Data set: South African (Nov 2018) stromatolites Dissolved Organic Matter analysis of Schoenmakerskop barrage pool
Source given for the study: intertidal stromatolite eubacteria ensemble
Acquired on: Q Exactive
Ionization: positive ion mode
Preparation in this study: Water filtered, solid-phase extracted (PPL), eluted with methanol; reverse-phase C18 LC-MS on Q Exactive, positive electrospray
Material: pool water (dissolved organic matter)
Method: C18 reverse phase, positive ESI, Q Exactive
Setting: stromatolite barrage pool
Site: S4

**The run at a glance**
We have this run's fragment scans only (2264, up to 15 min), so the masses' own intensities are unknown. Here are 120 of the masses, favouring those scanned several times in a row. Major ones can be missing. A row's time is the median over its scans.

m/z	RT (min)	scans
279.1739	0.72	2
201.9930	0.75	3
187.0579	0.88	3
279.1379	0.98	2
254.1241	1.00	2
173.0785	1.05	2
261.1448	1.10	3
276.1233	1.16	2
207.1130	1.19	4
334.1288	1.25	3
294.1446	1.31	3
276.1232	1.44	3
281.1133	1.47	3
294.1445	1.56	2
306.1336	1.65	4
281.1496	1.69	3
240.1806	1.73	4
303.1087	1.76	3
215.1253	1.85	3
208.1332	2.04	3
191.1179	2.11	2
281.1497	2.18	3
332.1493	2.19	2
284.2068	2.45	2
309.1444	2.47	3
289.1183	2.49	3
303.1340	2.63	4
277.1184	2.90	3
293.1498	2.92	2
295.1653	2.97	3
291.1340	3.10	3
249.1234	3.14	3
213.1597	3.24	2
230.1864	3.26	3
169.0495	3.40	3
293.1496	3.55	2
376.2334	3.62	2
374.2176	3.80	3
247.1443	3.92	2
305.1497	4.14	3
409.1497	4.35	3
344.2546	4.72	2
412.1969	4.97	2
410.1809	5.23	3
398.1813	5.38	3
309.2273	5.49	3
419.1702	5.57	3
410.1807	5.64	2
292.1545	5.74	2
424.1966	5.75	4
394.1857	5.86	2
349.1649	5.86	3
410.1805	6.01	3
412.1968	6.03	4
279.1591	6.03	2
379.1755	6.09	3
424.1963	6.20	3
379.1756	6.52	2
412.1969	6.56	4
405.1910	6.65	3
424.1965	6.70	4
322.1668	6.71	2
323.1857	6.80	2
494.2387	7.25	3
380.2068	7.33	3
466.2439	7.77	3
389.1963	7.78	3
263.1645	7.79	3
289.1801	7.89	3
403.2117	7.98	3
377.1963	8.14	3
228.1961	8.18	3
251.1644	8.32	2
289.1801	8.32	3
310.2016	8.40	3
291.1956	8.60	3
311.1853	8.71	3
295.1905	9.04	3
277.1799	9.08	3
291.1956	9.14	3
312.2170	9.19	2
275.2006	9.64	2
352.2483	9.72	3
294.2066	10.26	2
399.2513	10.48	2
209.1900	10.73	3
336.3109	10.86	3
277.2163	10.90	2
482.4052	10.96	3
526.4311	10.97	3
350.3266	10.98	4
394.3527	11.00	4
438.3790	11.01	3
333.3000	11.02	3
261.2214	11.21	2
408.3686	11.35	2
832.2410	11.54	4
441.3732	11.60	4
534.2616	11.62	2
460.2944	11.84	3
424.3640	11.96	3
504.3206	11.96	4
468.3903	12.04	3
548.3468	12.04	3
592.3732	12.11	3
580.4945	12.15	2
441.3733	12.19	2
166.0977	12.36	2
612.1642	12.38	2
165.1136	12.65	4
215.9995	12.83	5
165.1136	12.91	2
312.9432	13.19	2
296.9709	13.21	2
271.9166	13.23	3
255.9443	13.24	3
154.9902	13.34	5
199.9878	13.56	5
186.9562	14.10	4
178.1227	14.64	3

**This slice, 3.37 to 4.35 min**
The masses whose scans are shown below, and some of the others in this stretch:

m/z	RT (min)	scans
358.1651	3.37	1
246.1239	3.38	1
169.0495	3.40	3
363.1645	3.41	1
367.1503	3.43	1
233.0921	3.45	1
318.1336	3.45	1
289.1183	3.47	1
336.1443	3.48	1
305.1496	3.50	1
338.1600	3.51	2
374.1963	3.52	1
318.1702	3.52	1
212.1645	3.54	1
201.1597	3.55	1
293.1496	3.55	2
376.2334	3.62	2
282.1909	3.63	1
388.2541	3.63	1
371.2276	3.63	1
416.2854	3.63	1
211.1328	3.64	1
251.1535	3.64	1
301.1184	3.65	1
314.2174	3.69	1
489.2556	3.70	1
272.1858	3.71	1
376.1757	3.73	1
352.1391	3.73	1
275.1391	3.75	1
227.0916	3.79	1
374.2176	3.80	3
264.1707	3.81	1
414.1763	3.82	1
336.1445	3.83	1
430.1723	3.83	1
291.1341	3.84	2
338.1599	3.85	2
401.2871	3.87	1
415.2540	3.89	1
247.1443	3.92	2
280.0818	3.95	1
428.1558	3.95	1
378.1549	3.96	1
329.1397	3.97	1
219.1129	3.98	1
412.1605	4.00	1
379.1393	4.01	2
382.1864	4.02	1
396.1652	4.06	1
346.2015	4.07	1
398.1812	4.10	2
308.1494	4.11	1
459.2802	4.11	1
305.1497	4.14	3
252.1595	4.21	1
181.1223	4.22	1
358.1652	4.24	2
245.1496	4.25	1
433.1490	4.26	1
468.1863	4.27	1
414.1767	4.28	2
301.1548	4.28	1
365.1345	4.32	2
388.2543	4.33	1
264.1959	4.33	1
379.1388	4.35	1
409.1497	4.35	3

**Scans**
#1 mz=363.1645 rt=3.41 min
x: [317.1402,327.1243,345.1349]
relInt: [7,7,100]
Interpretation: Ion formula probably C15H24N4NaO5+. This ion alone may not settle the call. Much of the strong signal is not assigned to this ion.

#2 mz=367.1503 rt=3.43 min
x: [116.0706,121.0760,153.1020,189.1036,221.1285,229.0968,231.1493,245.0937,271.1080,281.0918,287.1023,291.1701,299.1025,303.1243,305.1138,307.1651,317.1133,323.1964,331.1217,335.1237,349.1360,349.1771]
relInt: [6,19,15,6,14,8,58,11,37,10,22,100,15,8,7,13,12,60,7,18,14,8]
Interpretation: C17H23N2O7+; most likely C17H22N2O7 as [M+H]+. No structure assigned. Confidence 0.92.
Peak formulas, by exact mass:
335.1237 C16H19N2O6+ (loss of CH4O)
317.1133 C16H17N2O5+
305.1138 C15H17N2O5+ (loss of C2H6O2)
299.1025 C16H15N2O4+
287.1023 C15H15N2O4+
281.0918 C16H13N2O3+
271.1080 C15H15N2O3+
231.1493 C14H19N2O+
229.0968 C13H13N2O2+
221.1285 C12H17N2O2+
153.1020 C8H13N2O+
121.0760 C7H9N2+
116.0706 C5H10NO2+

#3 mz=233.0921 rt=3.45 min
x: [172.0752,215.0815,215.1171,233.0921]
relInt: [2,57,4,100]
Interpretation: C12H13N2O3+; most likely C12H12N2O3 as [M+H]+. No structure assigned. Confidence 0.84.
Ranked candidates for C12H12N2O3 [M+H]+:
nalidixic acid, CCn1cc(C(=O)O)c(=O)c2ccc(C)nc21 (0.25)
COc1ccc2nc3n(c(=O)c2c1)CCC3O (0.07)
none of these (0.68)
Peak formulas, by exact mass:
233.0921 C12H13N2O3+ precursor
215.0815 C12H11N2O2+ (loss of H2O)
172.0752 C11H10NO+ (loss of CH3NO2)

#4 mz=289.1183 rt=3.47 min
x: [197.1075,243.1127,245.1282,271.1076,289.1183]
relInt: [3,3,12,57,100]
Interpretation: C15H17N2O4+; most likely C15H16N2O4 as [M+H]+. No structure assigned. Confidence 0.97.
Peak formulas, by exact mass:
289.1183 C15H17N2O4+ precursor
271.1076 C15H15N2O3+ (loss of H2O)
245.1282 C14H17N2O2+ (loss of CO2)
243.1127 C14H15N2O2+ (loss of CH2O2)
197.1075 C13H13N2+ (loss of C2H4O4)

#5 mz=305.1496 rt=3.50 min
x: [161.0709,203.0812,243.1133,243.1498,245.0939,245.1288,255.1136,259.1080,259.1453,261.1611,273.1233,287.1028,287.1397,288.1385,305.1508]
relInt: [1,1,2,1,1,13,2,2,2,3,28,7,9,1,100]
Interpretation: Ion formula C16H21N2O4+; adduct and structure open. Confidence 0.99.
Peak formulas, by exact mass:
305.1508 C16H21N2O4+ precursor
287.1397 C16H19N2O3+ (loss of H2O)
273.1233 C15H17N2O3+ (loss of CH4O)
259.1080 C14H15N2O3+ (loss of C2H6O)
255.1136 C15H15N2O2+
245.1288 C14H17N2O2+ (loss of C2H4O2)
243.1498 C15H19N2O+ (loss of CH2O3)
243.1133 C14H15N2O2+ (loss of C2H6O2)
203.0812 C11H11N2O2+
161.0709 C9H9N2O+

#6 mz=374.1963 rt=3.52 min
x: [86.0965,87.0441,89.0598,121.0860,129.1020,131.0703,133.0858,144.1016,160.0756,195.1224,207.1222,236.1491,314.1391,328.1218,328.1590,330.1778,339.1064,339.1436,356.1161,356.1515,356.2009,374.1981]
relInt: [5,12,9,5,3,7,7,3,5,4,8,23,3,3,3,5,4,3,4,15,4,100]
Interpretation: By mass alone: 144.1016 C7H14NO2+, 133.0858 C6H13O3+, 131.0703 C6H11O3+, 129.1020 C6H13N2O+, 89.0598 C4H9O2+, 87.0441 C4H7O2+, 86.0965 C5H12N+. Commonly read as 133.0858 (polyethylene glycol unit), 89.0598 (polyethylene glycol unit), 86.0965 (leucine or isoleucine immonium), though other structures fit.

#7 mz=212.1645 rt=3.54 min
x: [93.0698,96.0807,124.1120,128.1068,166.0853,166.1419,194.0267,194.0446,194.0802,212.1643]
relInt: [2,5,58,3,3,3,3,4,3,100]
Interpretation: C12H22NO2+; most likely C12H21NO2 as [M+H]+. No structure assigned. Confidence 0.93.
Peak formulas, by exact mass:
212.1643 C12H22NO2+ precursor
128.1068 C7H14NO+ (loss of C5H8O)
124.1120 C8H14N+ (loss of C4H8O2)
96.0807 C6H10N+
93.0698 C7H9+

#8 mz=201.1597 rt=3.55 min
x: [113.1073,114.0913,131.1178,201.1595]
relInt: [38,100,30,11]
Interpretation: C10H21N2O2+; most likely C10H20N2O2 as [M+H]+. No structure assigned. Confidence 0.98.
Peak formulas, by exact mass:
201.1595 C10H21N2O2+ precursor
131.1178 C6H15N2O+ (loss of C4H6O)
114.0913 C6H12NO+ (loss of C4H9NO)
113.1073 C6H13N2+ (loss of C4H8O2)

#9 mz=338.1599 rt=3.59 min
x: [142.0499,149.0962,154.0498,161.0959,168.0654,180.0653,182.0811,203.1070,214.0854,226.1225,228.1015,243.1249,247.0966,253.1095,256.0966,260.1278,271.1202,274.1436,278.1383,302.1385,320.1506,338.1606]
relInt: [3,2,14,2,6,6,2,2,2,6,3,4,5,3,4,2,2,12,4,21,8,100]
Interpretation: C17H24NO6+; most likely C17H23NO6 as [M+H]+. No structure assigned. Confidence 0.88.
Peak formulas, by exact mass:
338.1606 C17H24NO6+ precursor
302.1385 C17H20NO4+ (loss of 2 H2O)
278.1383 C15H20NO4+ (loss of C2H4O2)
274.1436 C16H20NO3+ (loss of CH2O2 + H2O)
271.1202 C16H17NO3+•
260.1278 C15H18NO3+ (loss of C2H6O3)
256.0966 C15H14NO3+
253.1095 C16H15NO2+•
247.0966 C14H15O4+ (loss of C3H9NO2)
243.1249 C15H17NO2+•
228.1015 C14H14NO2+
226.1225 C15H16NO+
203.1070 C13H15O2+
182.0811 C9H12NO3+
180.0653 C9H10NO3+
168.0654 C8H10NO3+
161.0959 C11H13O+
154.0498 C7H8NO3+
149.0962 C10H13O+
142.0499 C6H8NO3+

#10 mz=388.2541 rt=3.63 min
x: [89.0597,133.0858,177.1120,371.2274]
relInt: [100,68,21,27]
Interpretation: C16H34O9, seen as [M+NH4]+; assigned to Octaethylene glycol, OCCOCCOCCOCCOCCOCCOCCOCCO. Confidence 0.91. Class: Organooxygen compounds.
Ranked candidates for C16H34O9 [M+NH4]+:
Octaethylene glycol, OCCOCCOCCOCCOCCOCCOCCOCCO (0.91)
none of these (0.09)
Peak formulas, by exact mass:
371.2274 C16H35O9+ (loss of NH3)
177.1120 C8H17O4+ (piece *CCOCCOCCOCCO)
133.0858 C6H13O3+ (piece *CCOCCOCCO)
89.0597 C4H9O2+ (piece *CCOCCO)

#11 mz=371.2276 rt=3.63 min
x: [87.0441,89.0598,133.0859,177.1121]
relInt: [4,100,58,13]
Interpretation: Elutes with scan 10, and together they fit one molecule, C16H34O9, as [M+NH4]+ there and [M+H]+ here. C16H34O9, seen as [M+H]+; assigned to Octaethylene glycol, OCCOCCOCCOCCOCCOCCOCCOCCO. Confidence 0.92. Class: Organooxygen compounds.
Ranked candidates for C16H34O9 [M+H]+:
Octaethylene glycol, OCCOCCOCCOCCOCCOCCOCCOCCO (0.92)
none of these (0.08)
Peak formulas, by exact mass:
177.1121 C8H17O4+ (piece *CCOCCOCCOCCO)
133.0859 C6H13O3+ (piece *CCOCCOCCO)
89.0598 C4H9O2+ (piece *CCOCCO)
87.0441 C4H7O2+

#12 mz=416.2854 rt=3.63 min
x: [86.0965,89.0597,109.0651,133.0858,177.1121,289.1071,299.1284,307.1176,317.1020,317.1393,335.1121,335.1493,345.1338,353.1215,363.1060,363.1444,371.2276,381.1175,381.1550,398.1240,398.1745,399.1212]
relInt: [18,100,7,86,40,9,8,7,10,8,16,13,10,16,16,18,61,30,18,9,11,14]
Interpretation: C18H42NO9+; most likely C18H38O9 as [M+NH4]+. No structure assigned. Confidence 0.92. Class: Organooxygen compounds.
Peak formulas, by exact mass:
371.2276 C16H35O9+ (loss of C2H7N)
177.1121 C8H17O4+
133.0858 C6H13O3+
109.0651 C7H9O+
89.0597 C4H9O2+

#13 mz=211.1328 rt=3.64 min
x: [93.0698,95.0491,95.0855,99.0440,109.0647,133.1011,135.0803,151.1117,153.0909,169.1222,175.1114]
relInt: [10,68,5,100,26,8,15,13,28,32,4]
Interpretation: Ion formula C12H19O3+; adduct and structure open. Confidence 1.00.
Peak formulas, by exact mass:
175.1114 C12H15O+ (loss of 2 H2O)
169.1222 C10H17O2+ (loss of C2H2O)
153.0909 C9H13O2+ (loss of C3H6O)
151.1117 C10H15O+ (loss of C2H4O2)
135.0803 C9H11O+ (loss of C3H8O2)
133.1011 C10H13+ (loss of C2H6O3)
109.0647 C7H9O+
99.0440 C5H7O2+
95.0855 C7H11+
95.0491 C6H7O+
93.0698 C7H9+

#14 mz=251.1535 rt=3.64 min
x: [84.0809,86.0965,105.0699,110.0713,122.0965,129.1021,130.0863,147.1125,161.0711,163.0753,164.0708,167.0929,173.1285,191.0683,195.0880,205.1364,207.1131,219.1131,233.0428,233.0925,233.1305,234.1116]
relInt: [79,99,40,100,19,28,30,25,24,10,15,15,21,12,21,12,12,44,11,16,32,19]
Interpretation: By mass alone: 173.1285 C8H17N2O2+, 147.1125 C6H15N2O2+, 130.0863 C6H12NO2+, 129.1021 C6H13N2O+, 122.0965 C8H12N+, 105.0699 C8H9+, 86.0965 C5H12N+, 84.0809 C5H10N+. Commonly read as 86.0965 (leucine or isoleucine immonium), 84.0809 (lysine or pipecolate immonium), though other structures fit.

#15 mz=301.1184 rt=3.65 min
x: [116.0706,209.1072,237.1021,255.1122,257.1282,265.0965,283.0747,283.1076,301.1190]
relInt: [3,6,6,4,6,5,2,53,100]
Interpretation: C16H17N2O4+; most likely C16H16N2O4 as [M+H]+. No structure assigned. Confidence 0.86.
Ranked candidates for C16H16N2O4 [M+H]+:
O=C(O)CCc1ccnc(-c2cc(CCC(=O)O)ccn2)c1 (0.06)
Nc1ccc(-c2ccc(N)c(CC(=O)O)c2)cc1CC(=O)O (0.04)
none of these (0.90)
Peak formulas, by exact mass:
301.1190 C16H17N2O4+ precursor
283.1076 C16H15N2O3+ (loss of H2O)
265.0965 C16H13N2O2+ (loss of 2 H2O)
257.1282 C15H17N2O2+ (loss of CO2)
255.1122 C15H15N2O2+ (loss of CH2O2)
237.1021 C15H13N2O+ (loss of CH2O2 + H2O)
209.1072 C14H13N2+ (loss of C2H4O4)
116.0706 C5H10NO2+

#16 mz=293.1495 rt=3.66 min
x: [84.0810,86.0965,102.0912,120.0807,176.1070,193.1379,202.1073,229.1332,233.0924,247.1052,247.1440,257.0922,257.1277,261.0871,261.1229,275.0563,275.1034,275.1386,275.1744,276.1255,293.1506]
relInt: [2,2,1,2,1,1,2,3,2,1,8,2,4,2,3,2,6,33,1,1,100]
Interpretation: Ion formula C15H21N2O4+; adduct and structure open. Confidence 0.98.
Peak formulas, by exact mass:
293.1506 C15H21N2O4+ precursor
275.1386 C15H19N2O3+ (loss of H2O)
261.1229 C14H17N2O3+ (loss of CH4O)
257.1277 C15H17N2O2+ (loss of 2 H2O)
247.1440 C14H19N2O2+ (loss of CH2O2)
233.0924 C12H13N2O3+ (loss of C3H8O)
229.1332 C14H17N2O+ (loss of CH2O2 + H2O)
202.1073 C9H16NO4+ (loss of C6H5N)
176.1070 C11H14NO+
120.0807 C8H10N+
102.0912 C5H12NO+
86.0965 C5H12N+
84.0810 C5H10N+

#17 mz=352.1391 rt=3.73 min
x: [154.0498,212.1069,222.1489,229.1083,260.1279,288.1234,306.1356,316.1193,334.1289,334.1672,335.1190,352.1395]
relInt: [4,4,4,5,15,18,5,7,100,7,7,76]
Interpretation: Ion formula C17H22NO7+; adduct and structure open. Confidence 0.93.
Peak formulas, by exact mass:
352.1395 C17H22NO7+ precursor
334.1289 C17H20NO6+ (loss of H2O)
288.1234 C16H18NO4+ (loss of CH2O2 + H2O)
260.1279 C15H18NO3+ (loss of C2H4O4)
222.1489 C13H20NO2+
212.1069 C14H14NO+
154.0498 C7H8NO3+

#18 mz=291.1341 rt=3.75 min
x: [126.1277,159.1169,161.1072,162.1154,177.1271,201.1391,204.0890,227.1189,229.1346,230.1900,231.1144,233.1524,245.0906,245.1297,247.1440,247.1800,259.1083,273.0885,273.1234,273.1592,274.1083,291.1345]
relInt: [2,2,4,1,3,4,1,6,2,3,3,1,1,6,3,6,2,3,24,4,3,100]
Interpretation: Ion formula C15H19N2O4+; adduct and structure open. Confidence 0.99.
Peak formulas, by exact mass:
291.1345 C15H19N2O4+ precursor
274.1083 C15H16NO4+ (loss of NH3)
273.1234 C15H17N2O3+ (loss of H2O)
259.1083 C14H15N2O3+ (loss of CH4O)
247.1440 C14H19N2O2+ (loss of CO2)
201.1391 C13H17N2+ (loss of C2H2O4)
177.1271 C12H17O+
161.1072 C10H13N2+
159.1169 C12H15+

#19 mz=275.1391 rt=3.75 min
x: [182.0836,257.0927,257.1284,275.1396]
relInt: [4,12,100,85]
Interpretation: Ion formula C15H19N2O3+; adduct and structure open. Confidence 0.97.
Peak formulas, by exact mass:
275.1396 C15H19N2O3+ precursor
257.1284 C15H17N2O2+ (loss of H2O)

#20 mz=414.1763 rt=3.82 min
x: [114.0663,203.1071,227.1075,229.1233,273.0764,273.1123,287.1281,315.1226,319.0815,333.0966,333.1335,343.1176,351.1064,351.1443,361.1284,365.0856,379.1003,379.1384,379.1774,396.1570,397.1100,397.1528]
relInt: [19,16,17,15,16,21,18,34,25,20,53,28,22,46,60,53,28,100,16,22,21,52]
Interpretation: C19H28NO9+; most likely C19H24O9 as [M+NH4]+. No structure assigned. Confidence 0.97.
Peak formulas, by exact mass:
379.1384 C19H23O8+ (loss of H2O + NH3)
361.1284 C19H21O7+ (loss of 2 H2O + NH3)
351.1443 C18H23O7+ (loss of CH5NO2)
351.1064 C17H19O8+
343.1176 C19H19O6+
333.1335 C18H21O6+
333.0966 C17H17O7+
319.0815 C16H15O7+
315.1226 C18H19O5+
287.1281 C17H19O4+
273.1123 C16H17O4+
227.1075 C15H15O2+
203.1071 C13H15O2+

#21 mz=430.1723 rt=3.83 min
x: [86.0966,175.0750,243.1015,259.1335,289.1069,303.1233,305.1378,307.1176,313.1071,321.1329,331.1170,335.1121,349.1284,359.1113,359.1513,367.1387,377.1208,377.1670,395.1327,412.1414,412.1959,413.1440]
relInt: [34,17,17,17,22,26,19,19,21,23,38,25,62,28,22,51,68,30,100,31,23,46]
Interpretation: Ion formula C19H28NO10+; adduct and structure open. Confidence 1.00.
Peak formulas, by exact mass:
413.1440 C19H25O10+ (loss of NH3)
395.1327 C19H23O9+ (loss of H2O + NH3)
377.1670 C16H27NO9+•
367.1387 C18H23O8+ (loss of CH5NO2)
359.1113 C19H19O7+
349.1284 C18H21O7+
335.1121 C17H19O7+
331.1170 C18H19O6+
321.1329 C17H21O6+
313.1071 C18H17O5+
307.1176 C16H19O6+
305.1378 C17H21O5+
303.1233 C17H19O5+
289.1069 C16H17O5+
259.1335 C16H19O3+
175.0750 C11H11O2+

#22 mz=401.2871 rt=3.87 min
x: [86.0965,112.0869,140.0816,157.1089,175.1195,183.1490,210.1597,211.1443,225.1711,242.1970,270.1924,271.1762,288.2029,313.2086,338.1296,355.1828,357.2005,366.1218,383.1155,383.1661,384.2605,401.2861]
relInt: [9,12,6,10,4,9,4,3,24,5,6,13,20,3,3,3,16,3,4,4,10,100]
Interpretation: Likely isoleucylleucylarginine, CCC(C)C(N)C(=O)NC(CC(C)C)C(=O)NC(CCCN=C(N)N)C(=O)O or a close isomer (C18H36N6O4, [M+H]+). Confidence 0.82. Class: Polypeptides.
Peak formulas, by exact mass:
401.2861 C18H37N6O4+ precursor
384.2605 C18H34N5O4+ (loss of NH3)
288.2029 C12H26N5O3+
271.1762 C12H23N4O3+
270.1924 C12H24N5O2+
242.1970 C11H24N5O+
225.1711 C11H21N4O+
211.1443 C11H19N2O2+
210.1597 C11H20N3O+
183.1490 C10H19N2O+
175.1195 C6H15N4O2+
157.1089 C6H13N4O+
140.0816 C6H10N3O+
112.0869 C5H10N3+
86.0965 C5H12N+

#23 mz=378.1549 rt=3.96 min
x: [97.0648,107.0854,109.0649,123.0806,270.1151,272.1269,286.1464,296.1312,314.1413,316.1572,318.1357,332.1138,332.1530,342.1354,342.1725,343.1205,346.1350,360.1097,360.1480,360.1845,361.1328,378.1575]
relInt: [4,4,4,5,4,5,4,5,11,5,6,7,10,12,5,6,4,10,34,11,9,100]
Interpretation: Precursor loses C2H6O to 332.1138. By mass alone: 123.0806 C8H11O+, 109.0649 C7H9O+, 107.0854 C8H11+, 97.0648 C6H9O+.

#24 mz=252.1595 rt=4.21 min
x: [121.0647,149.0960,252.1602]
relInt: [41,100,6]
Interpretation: Ion formula C14H22NO3+; adduct and structure open. Confidence 1.00.
Peak formulas, by exact mass:
252.1602 C14H22NO3+ precursor
149.0960 C10H13O+
121.0647 C8H9O+

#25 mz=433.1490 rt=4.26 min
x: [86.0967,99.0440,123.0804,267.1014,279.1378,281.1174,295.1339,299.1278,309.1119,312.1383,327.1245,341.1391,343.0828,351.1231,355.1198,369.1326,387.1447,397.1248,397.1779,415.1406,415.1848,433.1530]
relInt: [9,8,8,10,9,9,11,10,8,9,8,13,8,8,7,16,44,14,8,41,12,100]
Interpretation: Precursor loses CH2O2 + H2O to 369.1326. By mass alone: 123.0804 C8H11O+, 99.0440 C5H7O2+, 86.0967 C5H12N+. Commonly read as 86.0967 (leucine or isoleucine immonium), though other structures fit.

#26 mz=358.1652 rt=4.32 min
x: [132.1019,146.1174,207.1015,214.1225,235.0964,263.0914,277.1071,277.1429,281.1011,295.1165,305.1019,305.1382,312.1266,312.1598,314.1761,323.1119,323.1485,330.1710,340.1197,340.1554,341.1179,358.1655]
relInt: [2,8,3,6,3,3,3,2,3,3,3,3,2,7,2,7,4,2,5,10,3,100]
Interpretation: Ion formula C20H24NO5+; adduct and structure open. Confidence 0.92.
Peak formulas, by exact mass:
358.1655 C20H24NO5+ precursor
340.1554 C20H22NO4+ (loss of H2O)
330.1710 C19H24NO4+ (loss of CO)
314.1761 C19H24NO3+ (loss of CO2)
312.1598 C19H22NO3+ (loss of CH2O2)
305.1382 C17H21O5+ (loss of C3H3N)
277.1429 C16H21O4+ (loss of C4H3NO)
277.1071 C15H17O5+ (loss of C5H7N)
263.0914 C14H15O5+ (loss of C6H9N)
235.0964 C13H15O4+
214.1225 C14H16NO+
207.1015 C12H15O3+
146.1174 C7H16NO2+
132.1019 C6H14NO2+

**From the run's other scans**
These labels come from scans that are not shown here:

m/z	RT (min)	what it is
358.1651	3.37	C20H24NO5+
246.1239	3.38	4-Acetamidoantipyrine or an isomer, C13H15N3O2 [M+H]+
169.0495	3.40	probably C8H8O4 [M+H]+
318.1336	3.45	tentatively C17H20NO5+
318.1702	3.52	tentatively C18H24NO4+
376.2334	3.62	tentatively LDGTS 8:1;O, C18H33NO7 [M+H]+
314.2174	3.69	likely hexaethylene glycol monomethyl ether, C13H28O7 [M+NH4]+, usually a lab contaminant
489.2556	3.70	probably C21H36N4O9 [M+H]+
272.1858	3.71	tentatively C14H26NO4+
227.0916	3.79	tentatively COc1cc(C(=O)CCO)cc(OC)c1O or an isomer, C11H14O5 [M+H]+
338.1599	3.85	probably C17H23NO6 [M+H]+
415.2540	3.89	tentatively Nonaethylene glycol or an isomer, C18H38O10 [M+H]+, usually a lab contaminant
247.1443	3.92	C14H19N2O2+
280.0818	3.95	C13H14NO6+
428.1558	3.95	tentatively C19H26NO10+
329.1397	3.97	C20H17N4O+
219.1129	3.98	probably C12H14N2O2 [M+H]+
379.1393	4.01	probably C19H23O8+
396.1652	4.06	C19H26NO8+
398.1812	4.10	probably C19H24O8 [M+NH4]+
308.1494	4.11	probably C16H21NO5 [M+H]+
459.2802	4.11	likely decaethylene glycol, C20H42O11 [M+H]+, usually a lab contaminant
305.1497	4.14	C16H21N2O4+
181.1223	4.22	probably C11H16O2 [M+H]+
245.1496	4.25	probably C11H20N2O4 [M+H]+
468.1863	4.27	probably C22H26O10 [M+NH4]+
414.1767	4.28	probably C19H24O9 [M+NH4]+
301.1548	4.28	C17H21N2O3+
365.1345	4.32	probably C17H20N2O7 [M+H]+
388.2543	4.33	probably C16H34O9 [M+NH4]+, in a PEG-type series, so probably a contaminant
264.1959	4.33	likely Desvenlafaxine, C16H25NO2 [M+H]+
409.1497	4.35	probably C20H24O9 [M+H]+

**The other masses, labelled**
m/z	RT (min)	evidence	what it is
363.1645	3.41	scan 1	tentatively C15H24N4NaO5+ (the spectrum may be mixed)
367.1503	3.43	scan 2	probably C17H22N2O7 [M+H]+
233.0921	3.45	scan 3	probably C12H12N2O3 [M+H]+
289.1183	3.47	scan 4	probably C15H16N2O4 [M+H]+
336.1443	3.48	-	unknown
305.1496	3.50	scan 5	C16H21N2O4+
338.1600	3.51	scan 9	probably C17H23NO6 [M+H]+
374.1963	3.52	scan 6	unknown
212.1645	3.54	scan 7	probably C12H21NO2 [M+H]+
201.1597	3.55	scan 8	probably C10H20N2O2 [M+H]+
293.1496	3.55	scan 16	C15H21N2O4+
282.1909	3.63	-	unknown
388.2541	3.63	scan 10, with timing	probably [M+NH4]+ of the molecule that gives 371.2276 (Octaethylene glycol), usually a lab contaminant
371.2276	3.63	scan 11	Octaethylene glycol, C16H34O9 [M+H]+, usually a lab contaminant
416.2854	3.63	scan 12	probably C18H38O9 [M+NH4]+, in a PEG-type series, so probably a contaminant
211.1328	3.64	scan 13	C12H19O3+
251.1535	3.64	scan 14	unknown
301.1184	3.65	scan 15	probably C16H16N2O4 [M+H]+
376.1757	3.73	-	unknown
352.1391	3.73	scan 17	C17H22NO7+
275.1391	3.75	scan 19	C15H19N2O3+
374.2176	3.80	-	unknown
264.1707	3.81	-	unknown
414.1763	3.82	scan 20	probably C19H24O9 [M+NH4]+
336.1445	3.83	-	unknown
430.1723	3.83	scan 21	C19H28NO10+
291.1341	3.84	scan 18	C15H19N2O4+
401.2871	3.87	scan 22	likely isoleucylleucylarginine or an isomer, C18H36N6O4 [M+H]+
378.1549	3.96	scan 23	unknown
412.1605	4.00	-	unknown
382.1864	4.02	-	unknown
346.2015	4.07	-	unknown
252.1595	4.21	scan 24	C14H22NO3+
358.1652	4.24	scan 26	C20H24NO5+
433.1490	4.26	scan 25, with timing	probably [M+H-H2O]+ of the molecule that gives 468.1863 (C22H26O10)
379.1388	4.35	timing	probably [M+H-H2O]+ of the molecule that gives 414.1767 (C19H24O9)

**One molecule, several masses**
- At 3.63 min, 2 masses probably come from one molecule, Octaethylene glycol (C16H34O9), usually a lab contaminant: 371.2276 [M+H]+ and 388.2541 [M+NH4]+.
- At 4.27 min, 2 masses probably come from one molecule, C22H26O10: 468.1863 [M+NH4]+ and 433.1490 [M+H-H2O]+.
- At 4.28 min, 2 masses probably come from one molecule, C19H24O9: 414.1767 [M+NH4]+ and 379.1388 [M+H-H2O]+.